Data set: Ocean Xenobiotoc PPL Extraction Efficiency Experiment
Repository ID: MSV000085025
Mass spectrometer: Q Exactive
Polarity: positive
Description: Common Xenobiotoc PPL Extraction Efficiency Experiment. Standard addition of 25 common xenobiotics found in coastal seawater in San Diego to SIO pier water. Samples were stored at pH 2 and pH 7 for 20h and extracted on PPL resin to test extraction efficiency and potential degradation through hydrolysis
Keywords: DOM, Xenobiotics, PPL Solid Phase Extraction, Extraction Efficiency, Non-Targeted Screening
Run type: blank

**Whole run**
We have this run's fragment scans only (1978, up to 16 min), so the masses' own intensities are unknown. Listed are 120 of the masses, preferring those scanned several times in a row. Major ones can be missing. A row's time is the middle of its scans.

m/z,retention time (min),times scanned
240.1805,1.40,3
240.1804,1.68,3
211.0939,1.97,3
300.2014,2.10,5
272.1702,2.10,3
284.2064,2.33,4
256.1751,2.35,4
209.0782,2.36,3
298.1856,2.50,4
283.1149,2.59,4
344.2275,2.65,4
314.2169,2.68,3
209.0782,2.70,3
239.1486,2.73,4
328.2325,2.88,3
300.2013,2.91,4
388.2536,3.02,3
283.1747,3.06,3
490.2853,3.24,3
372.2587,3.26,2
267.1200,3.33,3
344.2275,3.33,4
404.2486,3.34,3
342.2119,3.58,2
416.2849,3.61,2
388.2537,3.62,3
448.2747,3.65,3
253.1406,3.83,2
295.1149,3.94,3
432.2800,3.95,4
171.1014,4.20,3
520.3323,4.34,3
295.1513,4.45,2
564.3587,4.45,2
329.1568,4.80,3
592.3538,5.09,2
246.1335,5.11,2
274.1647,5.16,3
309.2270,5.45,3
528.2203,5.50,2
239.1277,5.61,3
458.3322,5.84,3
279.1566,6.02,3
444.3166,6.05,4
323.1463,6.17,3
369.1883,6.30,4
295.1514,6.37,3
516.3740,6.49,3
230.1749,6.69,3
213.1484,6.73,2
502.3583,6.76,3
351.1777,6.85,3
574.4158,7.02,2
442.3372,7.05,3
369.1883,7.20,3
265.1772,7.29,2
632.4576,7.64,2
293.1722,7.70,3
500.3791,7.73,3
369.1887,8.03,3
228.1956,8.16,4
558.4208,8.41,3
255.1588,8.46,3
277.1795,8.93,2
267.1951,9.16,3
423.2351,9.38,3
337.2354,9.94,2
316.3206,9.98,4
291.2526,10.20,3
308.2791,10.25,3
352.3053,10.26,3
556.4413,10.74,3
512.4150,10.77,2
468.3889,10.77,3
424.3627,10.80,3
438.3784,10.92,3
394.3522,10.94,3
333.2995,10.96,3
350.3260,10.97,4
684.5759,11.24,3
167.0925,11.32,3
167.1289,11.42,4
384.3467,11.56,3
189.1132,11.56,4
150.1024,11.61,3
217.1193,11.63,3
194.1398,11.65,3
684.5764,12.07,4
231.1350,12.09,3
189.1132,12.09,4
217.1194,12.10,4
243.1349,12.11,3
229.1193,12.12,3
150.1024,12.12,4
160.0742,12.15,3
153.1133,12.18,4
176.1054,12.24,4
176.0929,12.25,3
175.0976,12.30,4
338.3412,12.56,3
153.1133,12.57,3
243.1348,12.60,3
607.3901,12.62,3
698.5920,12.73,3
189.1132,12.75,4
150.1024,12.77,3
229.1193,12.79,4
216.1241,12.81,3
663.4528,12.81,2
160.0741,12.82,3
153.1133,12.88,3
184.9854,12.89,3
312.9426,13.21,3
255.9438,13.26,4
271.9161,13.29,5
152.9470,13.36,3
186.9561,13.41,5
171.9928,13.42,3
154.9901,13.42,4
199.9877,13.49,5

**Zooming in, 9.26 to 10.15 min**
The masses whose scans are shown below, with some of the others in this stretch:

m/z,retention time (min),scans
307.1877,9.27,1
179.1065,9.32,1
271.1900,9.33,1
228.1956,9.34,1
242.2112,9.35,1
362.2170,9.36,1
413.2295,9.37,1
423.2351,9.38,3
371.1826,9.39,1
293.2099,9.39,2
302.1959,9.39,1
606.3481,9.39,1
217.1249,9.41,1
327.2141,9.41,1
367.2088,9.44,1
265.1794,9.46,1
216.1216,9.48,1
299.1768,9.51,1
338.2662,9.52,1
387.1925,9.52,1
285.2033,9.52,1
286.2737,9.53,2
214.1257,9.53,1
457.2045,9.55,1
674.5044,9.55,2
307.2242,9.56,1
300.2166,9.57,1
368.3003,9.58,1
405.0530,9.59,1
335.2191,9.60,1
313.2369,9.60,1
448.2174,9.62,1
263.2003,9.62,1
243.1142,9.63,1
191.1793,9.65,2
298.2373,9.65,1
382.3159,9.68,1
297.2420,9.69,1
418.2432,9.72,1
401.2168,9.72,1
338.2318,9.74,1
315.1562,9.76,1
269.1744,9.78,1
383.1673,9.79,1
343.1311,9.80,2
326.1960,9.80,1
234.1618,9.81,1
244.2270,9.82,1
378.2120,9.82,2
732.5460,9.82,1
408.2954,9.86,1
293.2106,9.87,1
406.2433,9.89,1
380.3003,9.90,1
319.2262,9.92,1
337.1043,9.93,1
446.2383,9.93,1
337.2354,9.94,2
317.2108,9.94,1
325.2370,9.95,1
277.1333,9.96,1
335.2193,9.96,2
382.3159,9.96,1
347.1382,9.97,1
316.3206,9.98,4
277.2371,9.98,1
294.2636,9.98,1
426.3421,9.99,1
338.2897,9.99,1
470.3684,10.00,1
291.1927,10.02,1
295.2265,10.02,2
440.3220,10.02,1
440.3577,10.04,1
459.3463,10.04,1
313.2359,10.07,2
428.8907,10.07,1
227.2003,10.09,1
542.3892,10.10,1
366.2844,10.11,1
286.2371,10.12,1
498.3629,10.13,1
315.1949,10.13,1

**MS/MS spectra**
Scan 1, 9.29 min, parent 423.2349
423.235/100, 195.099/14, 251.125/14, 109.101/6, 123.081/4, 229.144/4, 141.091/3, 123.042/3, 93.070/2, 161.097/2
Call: Ion C21H36NaO7+, likely [M+Na]+ of C21H36O7; structure open. This scan alone may not settle the call.
Assigned peaks:
  423.235 C21H36NaO7+ (precursor)
  251.125 C12H20NaO4+ (C9H16O3 lost)
  229.144 C12H21O4+ (C9H15NaO3 lost)
  195.099 C9H16NaO3+
  161.097 C11H13O+
  141.091 C8H13O2+
  123.042 C5H8NaO2+
  109.101 C8H13+
  93.070 C7H9+

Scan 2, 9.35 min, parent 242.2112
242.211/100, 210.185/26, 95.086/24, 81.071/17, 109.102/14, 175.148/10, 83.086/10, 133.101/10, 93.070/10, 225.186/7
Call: The ion is C14H28NO2+.
Assigned peaks:
  242.211 C14H28NO2+ (precursor)
  225.186 C14H25O2+ (NH3 lost)
  210.185 C13H24NO+ (CH4O lost)
  175.148 C13H19+
  133.101 C10H13+
  109.102 C8H13+ (C6H15NO2 lost)
  95.086 C7H11+ (C7H17NO2 lost)
  93.070 C7H9+
  83.086 C6H11+ (C8H17NO2 lost)
  81.071 C6H9+ (C8H19NO2 lost)

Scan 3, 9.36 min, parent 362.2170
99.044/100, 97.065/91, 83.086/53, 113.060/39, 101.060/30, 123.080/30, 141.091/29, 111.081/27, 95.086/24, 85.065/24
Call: Ion formula probably C17H32NO7+.
Assigned peaks:
  141.091 C8H13O2+
  113.060 C6H9O2+
  111.081 C7H11O+
  101.060 C5H9O2+
  99.044 C5H7O2+
  97.065 C6H9O+
  95.086 C7H11+
  85.065 C5H9O+
  83.086 C6H11+

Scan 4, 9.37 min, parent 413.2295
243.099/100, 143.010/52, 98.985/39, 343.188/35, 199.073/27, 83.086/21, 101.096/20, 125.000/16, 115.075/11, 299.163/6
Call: Ion C18H38O8P+, likely [M+H]+ of C18H37O8P; structure open.
Assigned peaks:
  343.188 C14H32O7P+ (C4H6O lost)
  299.163 C12H28O6P+ (C6H10O2 lost)
  243.099 C8H20O6P+ (C10H18O2 lost)
  199.073 C6H16O5P+
  143.010 C2H8O5P+
  125.000 C2H6O4P+
  115.075 C6H11O2+
  101.096 C6H13O+
  98.985 H4O4P+
  83.086 C6H11+
Possible structures for C18H37O8P [M+H]+ (probability):
  bis(2-butoxyethyl) 2-(4-oxobutoxy)ethyl phosphate, CCCCOCCOP(=O)(OCCOCCCC)OCCOCCCC=O, p=0.07
  CCCCOCCOP(=O)(OCCOCCCC)OCCOCCC(C)=O (in silico), p=0.07
  none of these, p=0.86

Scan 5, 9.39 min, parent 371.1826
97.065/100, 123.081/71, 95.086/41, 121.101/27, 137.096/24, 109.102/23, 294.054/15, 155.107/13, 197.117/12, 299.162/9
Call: Ion C20H28NaO5+, likely [M+Na]+ of C20H28O5; structure open.
Assigned peaks:
  299.162 C17H24NaO3+ (C3H4O2 lost)
  197.117 C11H17O3+ (C9H11NaO2 lost)
  155.107 C9H15O2+
  137.096 C9H13O+
  121.101 C9H13+
  109.102 C8H13+
  97.065 C6H9O+
  95.086 C7H11+

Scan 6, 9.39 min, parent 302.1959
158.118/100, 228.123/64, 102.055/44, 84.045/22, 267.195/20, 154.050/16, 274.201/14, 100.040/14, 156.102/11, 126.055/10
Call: Ion C15H28NO5+, likely [M+H]+ of C15H27NO5; structure open.
Assigned peaks:
  228.123 C11H18NO4+ (C4H10O lost)
  158.118 C8H16NO2+ (C7H12O3 lost)
  156.102 C8H14NO2+ (C7H14O3 lost)
  154.050 C7H8NO3+
  126.055 C6H8NO2+ (C9H20O3 lost)
  102.055 C4H8NO2+
  100.040 C4H6NO2+
  84.045 C4H6NO+

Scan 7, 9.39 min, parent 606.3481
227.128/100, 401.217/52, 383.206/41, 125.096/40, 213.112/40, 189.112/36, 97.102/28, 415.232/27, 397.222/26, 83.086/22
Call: Ion formula probably C29H52NO12+.
Assigned peaks:
  401.217 C20H33O8+
  397.222 C21H33O7+
  383.206 C20H31O7+
  227.128 C12H19O4+
  213.112 C11H17O4+
  189.112 C9H17O4+
  125.096 C8H13O+
  97.102 C7H13+
  83.086 C6H11+

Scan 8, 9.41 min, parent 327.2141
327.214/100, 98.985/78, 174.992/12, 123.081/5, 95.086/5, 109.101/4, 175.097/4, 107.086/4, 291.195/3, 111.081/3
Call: Formula candidates: C16H32NaO5+, score 0.11. Low-mass fragments fit 95.086 C7H11+.

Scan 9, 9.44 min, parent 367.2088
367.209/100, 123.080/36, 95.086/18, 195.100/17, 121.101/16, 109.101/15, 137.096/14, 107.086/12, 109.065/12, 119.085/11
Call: Ion formula probably C18H32NaO6+. This ion alone may not settle the call.
Assigned peaks:
  367.209 C18H32NaO6+ (precursor)
  195.100 C9H16NaO3+ (C9H16O3 lost)
  137.096 C9H13O+
  121.101 C9H13+
  119.085 C9H11+
  109.101 C8H13+
  109.065 C7H9O+
  107.086 C8H11+
  95.086 C7H11+

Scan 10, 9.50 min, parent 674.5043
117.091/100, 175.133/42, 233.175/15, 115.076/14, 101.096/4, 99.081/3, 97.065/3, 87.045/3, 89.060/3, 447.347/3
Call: [M+NH4]+ of C33H68O12, probably PPG (11), CC(O)COC(C)COC(C)COC(C)COC(C)COC(C)COC(C)COC(C)COC(C)COC(C)COC(C)CO. Class: Organooxygen compounds.
Assigned peaks:
  233.175 C12H25O4+
  175.133 C9H19O3+
  117.091 C6H13O2+
  115.076 C6H11O2+
  101.096 C6H13O+
Possible structures for C33H68O12 [M+NH4]+ (probability):
  PPG (11), CC(O)COC(C)COC(C)COC(C)COC(C)COC(C)COC(C)COC(C)COC(C)COC(C)COC(C)CO, p=0.71
  none of these, p=0.29

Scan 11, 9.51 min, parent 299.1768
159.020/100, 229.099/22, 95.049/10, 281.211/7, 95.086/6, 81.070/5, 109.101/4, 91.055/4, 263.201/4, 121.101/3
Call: Formula candidates: C16H28O3P+, score 0.50. Low-mass fragments fit 95.086 C7H11+, 95.049 C6H7O+.

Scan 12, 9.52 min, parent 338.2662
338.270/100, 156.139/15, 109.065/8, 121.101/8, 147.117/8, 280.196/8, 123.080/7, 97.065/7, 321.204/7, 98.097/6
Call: Low-mass fragments fit 156.139 C9H18NO+, 121.101 C9H13+, 109.065 C7H9O+, 98.097 C6H12N+, 97.065 C6H9O+.

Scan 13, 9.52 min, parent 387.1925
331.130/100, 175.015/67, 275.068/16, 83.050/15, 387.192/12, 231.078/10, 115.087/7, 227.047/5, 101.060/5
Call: Ion formula probably C21H27N2O5+.
Assigned peaks:
  387.192 C21H27N2O5+ (precursor)
  331.130 C17H19N2O5+ (C4H8 lost)
  275.068 C13H11N2O5+ (C8H16 lost)
  231.078 C12H11N2O3+ (C9H16O2 lost)
  227.047 C12H7N2O3+ (C9H20O2 lost)
  115.087 C5H11N2O+
  101.060 C5H9O2+
  83.050 C5H7O+

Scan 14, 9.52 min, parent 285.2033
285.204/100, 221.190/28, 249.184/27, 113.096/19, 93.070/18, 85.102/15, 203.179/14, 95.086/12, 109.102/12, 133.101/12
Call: Low-mass fragments fit 85.102 C6H13+.

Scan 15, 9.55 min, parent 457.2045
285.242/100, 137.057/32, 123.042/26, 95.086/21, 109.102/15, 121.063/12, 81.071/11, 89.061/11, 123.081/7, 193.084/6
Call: Ion C20H34NaO10+, likely [M+Na]+ of C20H34O10; structure open. This scan alone may not settle the call.
Assigned peaks:
  285.242 C17H33O3+ (C3HNaO7 lost)
  193.084 C9H14NaO3+
  137.057 C6H10NaO2+
  123.042 C5H8NaO2+
  121.063 C6H10NaO+
  109.102 C8H13+
  95.086 C7H11+
  89.061 C4H9O2+
  81.071 C6H9+

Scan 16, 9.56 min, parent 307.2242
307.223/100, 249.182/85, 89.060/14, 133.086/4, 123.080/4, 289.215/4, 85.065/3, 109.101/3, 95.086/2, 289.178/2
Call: Formula candidates: C17H32NaO3+, score 0.16. Low-mass fragments fit 89.060 C4H9O2+.

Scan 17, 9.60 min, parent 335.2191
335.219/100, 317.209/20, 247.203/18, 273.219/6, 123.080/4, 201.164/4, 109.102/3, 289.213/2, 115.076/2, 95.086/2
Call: Ion C18H32NaO4+, likely [M+Na]+ of C18H32O4; structure open.
Assigned peaks:
  335.219 C18H32NaO4+ (precursor)
  317.209 C18H30NaO3+ (H2O lost)
  273.219 C17H30NaO+ (CH2O3 lost)
  247.203 C15H28NaO+ (C3H4O3 lost)
  201.164 C15H21+
  115.076 C6H11O2+
  109.102 C8H13+
  95.086 C7H11+

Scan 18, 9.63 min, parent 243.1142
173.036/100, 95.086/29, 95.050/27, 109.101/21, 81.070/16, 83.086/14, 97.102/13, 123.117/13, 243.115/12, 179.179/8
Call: Ion formula probably C13H20ClO2+. The call may need more than this one scan.
Assigned peaks:
  243.115 C13H20ClO2+ (precursor)
  173.036 C8H10ClO2+ (C5H10 lost)
  123.117 C9H15+ (C4H5ClO2 lost)
  109.101 C8H13+ (C5H7ClO2 lost)
  97.102 C7H13+ (C6H7ClO2 lost)
  95.086 C7H11+ (C6H9ClO2 lost)
  95.050 C6H7O+ (C7H13ClO lost)
  83.086 C6H11+ (C7H9ClO2 lost)
  81.070 C6H9+ (C7H11ClO2 lost)

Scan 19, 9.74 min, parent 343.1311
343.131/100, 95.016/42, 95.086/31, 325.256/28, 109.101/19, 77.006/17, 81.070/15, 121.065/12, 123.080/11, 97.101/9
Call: Low-mass fragments fit 121.065 C8H9O+, 109.101 C8H13+, 97.101 C7H13+, 95.086 C7H11+, 81.070 C6H9+.

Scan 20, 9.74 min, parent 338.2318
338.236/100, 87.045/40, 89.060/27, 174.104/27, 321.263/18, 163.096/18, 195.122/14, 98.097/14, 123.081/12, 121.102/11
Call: Ion formula probably C19H32NO4+.
Assigned peaks:
  338.236 C19H32NO4+ (precursor)
  174.104 C12H14O+•
  163.096 C7H15O4+ (C12H17N lost)
  121.102 C9H13+
  98.097 C6H12N+
  87.045 C4H7O2+

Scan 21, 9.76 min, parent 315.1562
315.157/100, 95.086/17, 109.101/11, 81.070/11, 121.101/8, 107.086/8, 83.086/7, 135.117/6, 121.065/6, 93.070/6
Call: Ion formula probably C17H24NaO4+.
Assigned peaks:
  315.157 C17H24NaO4+ (precursor)
  135.117 C10H15+ (C7H9NaO4 lost)
  121.101 C9H13+ (C8H11NaO4 lost)
  121.065 C8H9O+ (C9H15NaO3 lost)
  109.101 C8H13+
  107.086 C8H11+
  95.086 C7H11+
  93.070 C7H9+
  83.086 C6H11+
  81.070 C6H9+

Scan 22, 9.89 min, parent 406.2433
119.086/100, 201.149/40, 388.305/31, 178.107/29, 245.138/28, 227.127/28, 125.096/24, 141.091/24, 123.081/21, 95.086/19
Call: Ion formula probably C19H36NO8+.
Assigned peaks:
  201.149 C11H21O3+
  178.107 C7H16NO4+
  141.091 C8H13O2+
  125.096 C8H13O+
  119.086 C9H11+
  95.086 C7H11+

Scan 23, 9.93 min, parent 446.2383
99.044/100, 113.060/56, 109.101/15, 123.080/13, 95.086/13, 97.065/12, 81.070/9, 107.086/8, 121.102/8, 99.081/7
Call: Ion formula probably C21H36NO9+.
Assigned peaks:
  121.102 C9H13+
  113.060 C6H9O2+
  109.101 C8H13+
  107.086 C8H11+
  99.081 C6H11O+
  99.044 C5H7O2+
  97.065 C6H9O+
  95.086 C7H11+
  81.070 C6H9+

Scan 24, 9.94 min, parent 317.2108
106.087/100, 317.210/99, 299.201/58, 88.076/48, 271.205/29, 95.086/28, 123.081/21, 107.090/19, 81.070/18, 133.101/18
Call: The ion is C20H29O3+.
Assigned peaks:
  317.210 C20H29O3+ (precursor)
  299.201 C20H27O2+ (H2O lost)
  133.101 C10H13+ (C10H16O3 lost)
  95.086 C7H11+
  81.070 C6H9+

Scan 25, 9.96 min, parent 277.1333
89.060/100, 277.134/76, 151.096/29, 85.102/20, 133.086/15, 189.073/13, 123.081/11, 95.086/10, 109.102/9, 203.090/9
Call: Low-mass fragments fit 133.086 C6H13O3+, 109.102 C8H13+, 95.086 C7H11+, 89.060 C4H9O2+, 85.102 C6H13+.

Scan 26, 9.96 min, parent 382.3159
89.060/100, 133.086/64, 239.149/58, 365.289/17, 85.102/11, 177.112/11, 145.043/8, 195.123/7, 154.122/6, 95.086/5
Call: Ion C19H44NO6+, likely [M+NH4]+ of C19H40O6; structure open.
Assigned peaks:
  365.289 C19H41O6+ (NH3 lost)
  239.149 C10H23O6+ (C9H21N lost)
  195.123 C8H19O5+ (C11H25NO lost)
  154.122 C9H16NO+
  133.086 C6H13O3+
  95.086 C7H11+
  89.060 C4H9O2+
  85.102 C6H13+

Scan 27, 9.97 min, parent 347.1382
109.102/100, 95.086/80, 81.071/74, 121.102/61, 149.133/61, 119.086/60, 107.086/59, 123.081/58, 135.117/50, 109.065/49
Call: Formula candidates: C21H19N2O3+, score 0.47; C12H29O7P2+, score 0.38. Low-mass fragments fit 149.133 C11H17+, 135.117 C10H15+, 121.102 C9H13+, 119.086 C9H11+, 109.102 C8H13+, 109.065 C7H9O+, 107.086 C8H11+, 95.086 C7H11+, 81.071 C6H9+.

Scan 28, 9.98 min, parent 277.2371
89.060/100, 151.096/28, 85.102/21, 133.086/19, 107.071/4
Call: The ion is C15H33O4+.
Assigned peaks:
  151.096 C6H15O4+ (C9H18 lost)
  107.071 C4H11O3+ (C11H22O lost)
  85.102 C6H13+ (C9H20O4 lost)

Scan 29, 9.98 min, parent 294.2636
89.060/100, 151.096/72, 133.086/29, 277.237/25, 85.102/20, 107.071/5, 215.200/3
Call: Ion C15H36NO4+, likely [M+NH4]+ of C15H32O4; structure open.
Assigned peaks:
  277.237 C15H33O4+ (NH3 lost)
  151.096 C6H15O4+ (C9H21N lost)
  107.071 C4H11O3+ (C11H25NO lost)
  85.102 C6H13+
Possible structures for C15H32O4 [M+NH4]+ (probability):
  2-[2-(2-nonoxyethoxy)ethoxy]ethanol, CCCCCCCCCOCCOCCOCCO, p=0.45
  2-[2-[2-(7-methyloctoxy)ethoxy]ethoxy]ethanol, CC(C)CCCCCCOCCOCCOCCO, p=0.04
  none of these, p=0.51

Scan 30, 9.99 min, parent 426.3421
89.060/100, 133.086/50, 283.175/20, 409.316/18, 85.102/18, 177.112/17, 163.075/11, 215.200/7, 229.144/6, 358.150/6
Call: [M+NH4]+ of C21H44O7; best candidate, uncertain: CCCCCCCCCOCCOCCOCCOCCOCCOCCO.
Assigned peaks:
  409.316 C21H45O7+ (NH3 lost)
  283.175 C12H27O7+ (C9H21N lost)
  229.144 C12H21O4+
  215.200 C13H27O2+
  177.112 C8H17O4+
  163.075 C10H11O2+
  133.086 C6H13O3+
  89.060 C4H9O2+
  85.102 C6H13+
Possible structures for C21H44O7 [M+NH4]+ (probability):
  CCCCCCCCCOCCOCCOCCOCCOCCOCCO, p=0.63
  none of these, p=0.37

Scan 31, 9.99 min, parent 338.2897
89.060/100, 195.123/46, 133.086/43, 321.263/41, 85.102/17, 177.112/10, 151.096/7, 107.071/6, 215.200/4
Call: Ion C17H40NO5+, likely [M+NH4]+ of C17H36O5; structure open. Class: Organooxygen compounds.
Assigned peaks:
  321.263 C17H37O5+ (NH3 lost)
  195.123 C8H19O5+ (C9H21N lost)
  151.096 C6H15O4+ (C11H25NO lost)
  107.071 C4H11O3+
  85.102 C6H13+
Possible structures for C17H36O5 [M+NH4]+ (probability):
  2-[2-[2-(2-nonoxyethoxy)ethoxy]ethoxy]ethanol, CCCCCCCCCOCCOCCOCCOCCO, p=0.34
  2-[2-[2-[2-(7-methyloctoxy)ethoxy]ethoxy]ethoxy]ethanol, CC(C)CCCCCCOCCOCCOCCOCCO, p=0.06
  none of these, p=0.60

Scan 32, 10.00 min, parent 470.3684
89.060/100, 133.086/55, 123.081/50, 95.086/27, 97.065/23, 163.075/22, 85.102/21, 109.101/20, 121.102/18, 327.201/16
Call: Ion C23H52NO8+, likely [M+NH4]+ of C23H48O8; structure open.
Assigned peaks:
  327.201 C14H31O8+ (C9H21N lost)
  163.075 C10H11O2+
  133.086 C6H13O3+
  121.102 C9H13+
  109.101 C8H13+
  97.065 C6H9O+
  95.086 C7H11+
  89.060 C4H9O2+
  85.102 C6H13+
Possible structures for C23H48O8 [M+NH4]+ (probability):
  CCCCCCCCCOCCOCCOCCOCCOCCOCCOCCO, p=0.21
  none of these, p=0.79

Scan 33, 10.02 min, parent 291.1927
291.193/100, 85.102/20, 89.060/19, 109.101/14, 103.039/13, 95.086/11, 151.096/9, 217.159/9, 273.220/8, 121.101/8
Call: Low-mass fragments fit 121.101 C9H13+, 109.101 C8H13+, 103.039 C4H7O3+, 95.086 C7H11+, 89.060 C4H9O2+, 85.102 C6H13+.

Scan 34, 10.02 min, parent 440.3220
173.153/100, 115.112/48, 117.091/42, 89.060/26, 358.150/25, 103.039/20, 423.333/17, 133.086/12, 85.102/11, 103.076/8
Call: Ion C21H46NO8+, likely [M+NH4]+ of C21H42O8; structure open.
Assigned peaks:
  173.153 C10H21O2+
  133.086 C6H13O3+
  117.091 C6H13O2+
  115.112 C7H15O+
  103.076 C5H11O2+
  103.039 C4H7O3+
  89.060 C4H9O2+
  85.102 C6H13+
Possible structures for C21H42O8 [M+NH4]+ (probability):
  CCCCCCCCCOCCOCCOCCOCCOCCOCC(=O)O, p=0.43
  none of these, p=0.57

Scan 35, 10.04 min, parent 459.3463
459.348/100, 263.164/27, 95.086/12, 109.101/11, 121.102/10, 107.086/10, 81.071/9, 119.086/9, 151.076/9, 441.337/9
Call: The ion is C29H47O4+.
Assigned peaks:
  459.348 C29H47O4+ (precursor)
  441.337 C29H45O3+ (H2O lost)
  151.076 C9H11O2+
  121.102 C9H13+
  119.086 C9H11+
  109.101 C8H13+
  107.086 C8H11+
  95.086 C7H11+
  81.071 C6H9+

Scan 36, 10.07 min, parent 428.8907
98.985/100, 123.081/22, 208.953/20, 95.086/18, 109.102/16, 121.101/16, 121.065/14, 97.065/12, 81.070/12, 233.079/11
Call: The ion is C9H16Cl6O4P+.
Assigned peaks:
  208.953 C3H8Cl2O4P+
  121.101 C9H13+
  121.065 C8H9O+
  109.102 C8H13+
  97.065 C6H9O+
  95.086 C7H11+
  81.070 C6H9+

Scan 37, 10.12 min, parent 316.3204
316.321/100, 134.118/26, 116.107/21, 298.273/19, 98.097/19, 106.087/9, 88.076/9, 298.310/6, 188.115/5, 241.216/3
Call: The ion is C19H42NO2+.

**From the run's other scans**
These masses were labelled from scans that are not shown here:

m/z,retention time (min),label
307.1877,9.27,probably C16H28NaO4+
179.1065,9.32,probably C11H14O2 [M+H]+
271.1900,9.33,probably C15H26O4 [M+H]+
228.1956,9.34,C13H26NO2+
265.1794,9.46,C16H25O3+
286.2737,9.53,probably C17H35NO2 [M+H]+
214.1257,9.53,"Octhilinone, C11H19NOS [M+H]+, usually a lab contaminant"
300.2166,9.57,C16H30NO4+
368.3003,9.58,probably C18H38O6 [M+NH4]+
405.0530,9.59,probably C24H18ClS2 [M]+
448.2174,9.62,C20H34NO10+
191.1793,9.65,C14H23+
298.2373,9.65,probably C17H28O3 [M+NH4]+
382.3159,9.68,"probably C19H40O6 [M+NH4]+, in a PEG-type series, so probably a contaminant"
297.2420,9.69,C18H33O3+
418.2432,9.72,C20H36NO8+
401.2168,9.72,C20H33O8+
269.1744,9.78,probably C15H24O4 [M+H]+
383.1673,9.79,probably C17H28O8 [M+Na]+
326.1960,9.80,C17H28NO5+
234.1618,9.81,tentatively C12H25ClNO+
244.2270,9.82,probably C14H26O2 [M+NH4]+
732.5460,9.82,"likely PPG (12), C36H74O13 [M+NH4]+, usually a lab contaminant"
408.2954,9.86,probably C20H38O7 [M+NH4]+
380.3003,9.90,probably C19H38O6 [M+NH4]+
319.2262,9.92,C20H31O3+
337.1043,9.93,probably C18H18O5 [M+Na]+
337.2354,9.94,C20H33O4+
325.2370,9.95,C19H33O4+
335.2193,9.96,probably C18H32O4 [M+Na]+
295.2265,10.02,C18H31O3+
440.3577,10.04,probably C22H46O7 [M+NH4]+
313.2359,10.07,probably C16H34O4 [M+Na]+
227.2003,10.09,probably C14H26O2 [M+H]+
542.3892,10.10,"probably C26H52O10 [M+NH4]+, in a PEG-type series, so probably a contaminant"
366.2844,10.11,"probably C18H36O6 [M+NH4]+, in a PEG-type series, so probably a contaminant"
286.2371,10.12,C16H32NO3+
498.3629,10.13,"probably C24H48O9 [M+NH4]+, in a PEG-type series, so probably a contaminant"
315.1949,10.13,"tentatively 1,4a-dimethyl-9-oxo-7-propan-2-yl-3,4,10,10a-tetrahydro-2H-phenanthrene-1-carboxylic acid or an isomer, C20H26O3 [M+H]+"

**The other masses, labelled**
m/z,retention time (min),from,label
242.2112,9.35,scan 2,C14H28NO2+
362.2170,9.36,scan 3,tentatively C17H32NO7+
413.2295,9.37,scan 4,probably C18H37O8P [M+H]+
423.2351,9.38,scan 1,probably C21H36O7 [M+Na]+
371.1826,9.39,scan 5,probably C20H28O5 [M+Na]+
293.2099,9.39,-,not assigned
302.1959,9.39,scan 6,probably C15H27NO5 [M+H]+
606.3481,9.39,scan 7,tentatively C29H52NO12+
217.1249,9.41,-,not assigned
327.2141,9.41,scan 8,not assigned
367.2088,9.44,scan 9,tentatively C18H32NaO6+
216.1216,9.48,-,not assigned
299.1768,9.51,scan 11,not assigned
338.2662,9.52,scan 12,not assigned
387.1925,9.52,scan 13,tentatively C21H27N2O5+
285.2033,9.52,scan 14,not assigned
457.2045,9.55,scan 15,probably C20H34O10 [M+Na]+
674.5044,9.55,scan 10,"likely PPG (11), C33H68O12 [M+NH4]+, usually a lab contaminant"
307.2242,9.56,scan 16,not assigned
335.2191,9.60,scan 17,probably C18H32O4 [M+Na]+
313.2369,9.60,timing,probably [M+H]+ of the molecule that gives 335.2191 (C18H32O4)
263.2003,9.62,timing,probably [M+H-H2O]+ of the molecule that gives 298.2373 (C17H28O3)
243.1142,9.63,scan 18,tentatively C13H20ClO2+
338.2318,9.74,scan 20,tentatively C19H32NO4+
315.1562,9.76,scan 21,tentatively C17H24NaO4+
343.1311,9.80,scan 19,not assigned
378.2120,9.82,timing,probably [M+NH4]+ of the molecule that gives 383.1673 (C17H28O8)
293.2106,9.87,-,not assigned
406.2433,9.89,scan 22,tentatively C19H36NO8+
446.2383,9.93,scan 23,tentatively C21H36NO9+
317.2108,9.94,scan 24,C20H29O3+
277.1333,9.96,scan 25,not assigned
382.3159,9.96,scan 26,"probably C19H40O6 [M+NH4]+, in a PEG-type series, so probably a contaminant"
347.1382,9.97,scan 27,not assigned
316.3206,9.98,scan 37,C19H42NO2+
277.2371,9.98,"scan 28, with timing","probably [M+H]+ of the molecule that gives 294.2636 (C15H32O4), in a PEG-type series, so probably a contaminant"
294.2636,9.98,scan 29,"probably C15H32O4 [M+NH4]+, in a PEG-type series, so probably a contaminant"
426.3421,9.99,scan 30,"tentatively CCCCCCCCCOCCOCCOCCOCCOCCOCCO, C21H44O7 [M+NH4]+, usually a lab contaminant"
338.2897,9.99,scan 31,"probably C17H36O5 [M+NH4]+, in a PEG-type series, so probably a contaminant"
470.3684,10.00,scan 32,"probably C23H48O8 [M+NH4]+, in a PEG-type series, so probably a contaminant"
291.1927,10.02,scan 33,not assigned
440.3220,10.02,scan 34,probably C21H42O8 [M+NH4]+
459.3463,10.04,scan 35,C29H47O4+
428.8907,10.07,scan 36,C9H16Cl6O4P+

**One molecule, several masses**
- At 9.60 min, 2 masses probably come from one molecule, C18H32O4: 335.2191 [M+Na]+ and 313.2369 [M+H]+.
- At 9.65 min, 2 masses probably come from one molecule, C17H28O3: 298.2373 [M+NH4]+ and 263.2003 [M+H-H2O]+.
- At 9.79 min, 2 masses probably come from one molecule, C17H28O8: 383.1673 [M+Na]+ and 378.2120 [M+NH4]+.
- At 9.98 min, 2 masses probably come from one molecule, C15H32O4, in a PEG-type series, so probably a contaminant: 294.2636 [M+NH4]+ and 277.2371 [M+H]+.